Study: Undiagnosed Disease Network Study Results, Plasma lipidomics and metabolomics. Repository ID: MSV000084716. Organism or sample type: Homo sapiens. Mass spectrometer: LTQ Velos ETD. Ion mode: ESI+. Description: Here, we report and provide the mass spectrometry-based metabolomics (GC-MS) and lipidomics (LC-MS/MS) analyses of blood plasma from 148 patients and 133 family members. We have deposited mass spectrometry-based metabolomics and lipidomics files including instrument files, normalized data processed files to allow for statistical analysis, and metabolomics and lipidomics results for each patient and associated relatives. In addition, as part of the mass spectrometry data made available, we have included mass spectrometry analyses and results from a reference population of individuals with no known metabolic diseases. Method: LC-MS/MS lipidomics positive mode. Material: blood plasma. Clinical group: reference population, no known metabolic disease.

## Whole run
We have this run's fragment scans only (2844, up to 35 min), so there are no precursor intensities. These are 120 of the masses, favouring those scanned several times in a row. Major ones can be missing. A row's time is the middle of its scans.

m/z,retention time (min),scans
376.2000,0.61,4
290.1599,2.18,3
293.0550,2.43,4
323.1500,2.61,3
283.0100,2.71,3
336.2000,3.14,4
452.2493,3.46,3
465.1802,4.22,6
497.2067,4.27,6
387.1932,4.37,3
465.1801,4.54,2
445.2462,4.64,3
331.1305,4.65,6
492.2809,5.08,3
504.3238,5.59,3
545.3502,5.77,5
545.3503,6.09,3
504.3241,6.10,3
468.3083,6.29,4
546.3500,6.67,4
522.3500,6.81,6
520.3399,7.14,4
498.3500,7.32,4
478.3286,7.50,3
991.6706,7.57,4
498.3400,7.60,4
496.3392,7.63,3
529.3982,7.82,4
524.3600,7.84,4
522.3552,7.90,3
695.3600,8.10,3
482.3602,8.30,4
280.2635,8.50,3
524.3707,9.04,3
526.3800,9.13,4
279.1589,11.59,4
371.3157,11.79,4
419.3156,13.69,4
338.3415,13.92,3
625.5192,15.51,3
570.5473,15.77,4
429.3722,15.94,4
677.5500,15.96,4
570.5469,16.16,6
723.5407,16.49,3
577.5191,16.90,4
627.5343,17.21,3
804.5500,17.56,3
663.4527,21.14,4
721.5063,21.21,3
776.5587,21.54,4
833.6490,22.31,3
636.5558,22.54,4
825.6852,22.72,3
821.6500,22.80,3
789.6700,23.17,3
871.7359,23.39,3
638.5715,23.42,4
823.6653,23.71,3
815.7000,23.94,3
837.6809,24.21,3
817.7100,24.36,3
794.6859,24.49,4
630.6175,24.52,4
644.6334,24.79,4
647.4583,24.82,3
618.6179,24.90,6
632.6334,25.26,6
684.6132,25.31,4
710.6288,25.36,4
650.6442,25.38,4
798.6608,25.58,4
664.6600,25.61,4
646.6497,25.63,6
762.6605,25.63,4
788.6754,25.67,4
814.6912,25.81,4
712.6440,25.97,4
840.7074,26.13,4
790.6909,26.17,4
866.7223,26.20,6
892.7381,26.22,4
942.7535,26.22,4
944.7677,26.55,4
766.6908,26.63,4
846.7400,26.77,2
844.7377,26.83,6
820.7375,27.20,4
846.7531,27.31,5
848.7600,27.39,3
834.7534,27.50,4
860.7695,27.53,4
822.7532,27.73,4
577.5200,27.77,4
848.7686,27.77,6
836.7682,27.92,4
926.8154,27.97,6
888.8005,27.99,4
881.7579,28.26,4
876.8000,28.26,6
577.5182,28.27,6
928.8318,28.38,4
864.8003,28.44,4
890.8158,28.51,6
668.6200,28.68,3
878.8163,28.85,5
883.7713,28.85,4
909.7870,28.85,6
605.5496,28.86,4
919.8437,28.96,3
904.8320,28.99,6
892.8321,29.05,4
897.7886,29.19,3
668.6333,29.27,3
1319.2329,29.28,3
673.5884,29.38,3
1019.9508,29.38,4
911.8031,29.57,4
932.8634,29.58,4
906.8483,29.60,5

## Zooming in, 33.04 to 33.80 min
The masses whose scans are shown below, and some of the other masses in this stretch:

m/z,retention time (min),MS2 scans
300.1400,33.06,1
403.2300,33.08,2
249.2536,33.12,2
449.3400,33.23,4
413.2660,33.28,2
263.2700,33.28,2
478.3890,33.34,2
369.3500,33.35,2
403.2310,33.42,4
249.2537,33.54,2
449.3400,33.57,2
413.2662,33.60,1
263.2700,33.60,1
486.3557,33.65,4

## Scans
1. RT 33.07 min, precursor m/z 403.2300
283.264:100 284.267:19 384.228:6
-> Candidate ion formulas, none certain: C24H35O3S+, score 0.33. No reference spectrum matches.

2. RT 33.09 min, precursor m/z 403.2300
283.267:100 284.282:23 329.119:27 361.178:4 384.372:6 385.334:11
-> Tentative composition C20H35O8+. This scan alone may not settle the call. Some main peaks are unassigned, so the spectrum may be mixed.

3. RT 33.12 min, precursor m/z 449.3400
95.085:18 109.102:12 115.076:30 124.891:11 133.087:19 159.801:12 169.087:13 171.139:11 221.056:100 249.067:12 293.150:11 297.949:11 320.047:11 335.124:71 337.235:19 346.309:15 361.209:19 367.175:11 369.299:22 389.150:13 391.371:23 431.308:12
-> Small ions: 133.087 C6H13O3+, 115.076 C6H11O2+, 109.102 C8H13+, 95.085 C7H11+. Formula: undetermined. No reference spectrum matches.

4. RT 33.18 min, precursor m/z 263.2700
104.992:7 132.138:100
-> Tentative composition C14H35N2O2+.
Peak formulas, by exact mass:
- 132.138: C7H18NO+

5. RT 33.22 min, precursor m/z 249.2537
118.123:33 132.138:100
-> Small ions: 132.138 C7H18NO+, 118.123 C6H16NO+. Formula: undetermined. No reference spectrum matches.

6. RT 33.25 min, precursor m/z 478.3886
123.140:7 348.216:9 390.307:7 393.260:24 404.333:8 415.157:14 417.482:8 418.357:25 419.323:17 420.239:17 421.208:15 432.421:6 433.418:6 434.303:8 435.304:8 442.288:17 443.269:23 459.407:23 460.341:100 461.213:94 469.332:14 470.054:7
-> Tentative composition C29H52NO4+. This scan alone may not settle the call. Some main peaks are unassigned, so the spectrum may be mixed.

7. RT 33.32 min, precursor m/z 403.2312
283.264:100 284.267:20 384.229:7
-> Tentative composition C20H35O8+. This scan alone may not settle the call.

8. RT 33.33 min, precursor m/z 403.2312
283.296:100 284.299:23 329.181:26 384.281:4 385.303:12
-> Tentative composition C20H35O8+. This scan alone may not settle the call. Some main peaks are unassigned, so the spectrum may be mixed.

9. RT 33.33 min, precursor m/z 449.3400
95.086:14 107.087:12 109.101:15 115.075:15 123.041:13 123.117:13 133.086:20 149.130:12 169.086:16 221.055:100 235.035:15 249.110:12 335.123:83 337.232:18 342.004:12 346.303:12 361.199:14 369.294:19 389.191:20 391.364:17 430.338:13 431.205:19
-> Small ions: 123.117 C9H15+, 109.101 C8H13+, 95.086 C7H11+. Formula: undetermined. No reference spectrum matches.

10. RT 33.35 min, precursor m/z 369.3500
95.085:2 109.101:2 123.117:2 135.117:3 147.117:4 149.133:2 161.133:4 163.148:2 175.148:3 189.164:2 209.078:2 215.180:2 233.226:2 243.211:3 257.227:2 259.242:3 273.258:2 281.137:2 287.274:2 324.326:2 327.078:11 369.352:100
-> Ion formula C27H45+; adduct and structure open. Class: Steroids and steroid derivatives.
Peak formulas, by exact mass:
- 369.352: C27H45+ precursor
- 287.274: C21H35+
- 273.258: C20H33+
- 259.242: C19H31+
- 257.227: C19H29+
- 243.211: C18H27+
- 233.226: C17H29+
- 215.180: C16H23+
- 189.164: C14H21+
- 175.148: C13H19+
- 163.148: C12H19+
- 161.133: C12H17+
- 149.133: C11H17+
- 147.117: C11H15+
- 135.117: C10H15+
- 123.117: C9H15+
- 109.101: C8H13+
- 95.085: C7H11+

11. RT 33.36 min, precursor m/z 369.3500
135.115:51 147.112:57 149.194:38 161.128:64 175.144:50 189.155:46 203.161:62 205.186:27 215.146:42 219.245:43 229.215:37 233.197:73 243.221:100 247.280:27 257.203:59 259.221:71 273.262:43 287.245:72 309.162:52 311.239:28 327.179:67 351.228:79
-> Ion formula C27H45+; adduct and structure open. This scan alone may not settle the call. Some main peaks are unassigned, so the spectrum may be mixed.

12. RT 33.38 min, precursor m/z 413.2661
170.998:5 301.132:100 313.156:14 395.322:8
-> Tentative composition C24H38NaO4+. This ion alone may not settle the call. Some main peaks are unassigned, so the spectrum may be mixed.

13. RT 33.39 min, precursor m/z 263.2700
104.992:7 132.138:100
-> Tentative composition C14H35N2O2+.
Peak formulas, by exact mass:
- 132.138: C7H18NO+

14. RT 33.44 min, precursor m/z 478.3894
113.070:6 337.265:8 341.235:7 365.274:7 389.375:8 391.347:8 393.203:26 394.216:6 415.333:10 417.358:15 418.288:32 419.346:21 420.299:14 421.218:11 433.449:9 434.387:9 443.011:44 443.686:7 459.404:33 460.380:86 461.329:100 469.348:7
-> Tentative composition C29H52NO4+. Some main peaks are unassigned, so the spectrum may be mixed.

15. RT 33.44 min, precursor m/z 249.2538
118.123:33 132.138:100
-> Small ions: 132.138 C7H18NO+, 118.123 C6H16NO+. Formula: undetermined. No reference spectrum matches.

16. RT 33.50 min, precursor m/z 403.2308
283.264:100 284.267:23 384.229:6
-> Tentative composition C20H35O8+. This scan alone may not settle the call.

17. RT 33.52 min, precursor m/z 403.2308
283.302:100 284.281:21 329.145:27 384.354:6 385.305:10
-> Tentative composition C20H35O8+. This scan alone may not settle the call. Some main peaks are unassigned, so the spectrum may be mixed.

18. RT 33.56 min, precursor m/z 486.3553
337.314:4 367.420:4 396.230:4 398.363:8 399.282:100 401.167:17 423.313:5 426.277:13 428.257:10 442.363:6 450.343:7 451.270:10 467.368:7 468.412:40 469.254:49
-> Tentative composition C30H48NO4+. This scan alone may not settle the call. Some main peaks are unassigned, so the spectrum may be mixed.

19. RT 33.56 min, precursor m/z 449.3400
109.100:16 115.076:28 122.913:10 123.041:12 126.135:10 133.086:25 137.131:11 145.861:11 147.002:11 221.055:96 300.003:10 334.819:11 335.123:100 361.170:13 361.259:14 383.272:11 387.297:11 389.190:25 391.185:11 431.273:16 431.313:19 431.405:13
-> Small ions: 133.086 C6H13O3+, 115.076 C6H11O2+. Formula: undetermined. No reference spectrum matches.

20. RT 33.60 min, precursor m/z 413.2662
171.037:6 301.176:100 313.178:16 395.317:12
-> Tentative composition C24H38NaO4+. This ion alone may not settle the call.

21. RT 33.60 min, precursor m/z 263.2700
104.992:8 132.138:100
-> Tentative composition C14H35N2O2+.
Peak formulas, by exact mass:
- 132.138: C7H18NO+

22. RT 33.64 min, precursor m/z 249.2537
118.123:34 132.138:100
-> Small ions: 132.138 C7H18NO+, 118.123 C6H16NO+. Formula: undetermined. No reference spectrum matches.

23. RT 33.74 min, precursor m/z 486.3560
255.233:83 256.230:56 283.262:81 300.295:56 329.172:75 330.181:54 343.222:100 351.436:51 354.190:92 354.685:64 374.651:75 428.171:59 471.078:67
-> Tentative composition C30H48NO4+. This scan alone may not settle the call.

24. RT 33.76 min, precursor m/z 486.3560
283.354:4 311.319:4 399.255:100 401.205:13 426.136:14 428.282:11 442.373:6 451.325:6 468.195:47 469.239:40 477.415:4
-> Tentative composition C30H48NO4+. This scan alone may not settle the call.

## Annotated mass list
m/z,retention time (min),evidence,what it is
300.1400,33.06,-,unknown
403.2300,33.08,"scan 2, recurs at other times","tentatively C20H35O8+ (the spectrum may be mixed) (perhaps background, or a peak's tail)"
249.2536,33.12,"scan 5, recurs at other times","unknown (perhaps background, or a peak's tail)"
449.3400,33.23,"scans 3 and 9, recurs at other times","unknown (perhaps background, or a peak's tail)"
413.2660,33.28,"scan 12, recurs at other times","tentatively C24H38NaO4+ (the spectrum may be mixed) (perhaps background, or a peak's tail)"
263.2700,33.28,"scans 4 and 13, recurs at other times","tentatively C14H35N2O2+ (perhaps background, or a peak's tail)"
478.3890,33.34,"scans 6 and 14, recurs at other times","tentatively C29H52NO4+ (the spectrum may be mixed) (perhaps background, or a peak's tail)"
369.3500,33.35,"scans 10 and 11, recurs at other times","C27H45+ (perhaps background, or a peak's tail)"
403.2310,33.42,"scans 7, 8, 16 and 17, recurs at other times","tentatively C20H35O8+ (perhaps background, or a peak's tail)"
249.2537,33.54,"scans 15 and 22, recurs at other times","unknown (perhaps background, or a peak's tail)"
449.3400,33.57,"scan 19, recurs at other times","unknown (perhaps background, or a peak's tail)"
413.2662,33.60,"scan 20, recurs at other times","tentatively C24H38NaO4+ (perhaps background, or a peak's tail)"
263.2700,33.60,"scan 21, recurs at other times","tentatively C14H35N2O2+ (perhaps background, or a peak's tail)"
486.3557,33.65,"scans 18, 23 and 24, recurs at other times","tentatively C30H48NO4+ (the spectrum may be mixed) (perhaps background, or a peak's tail)"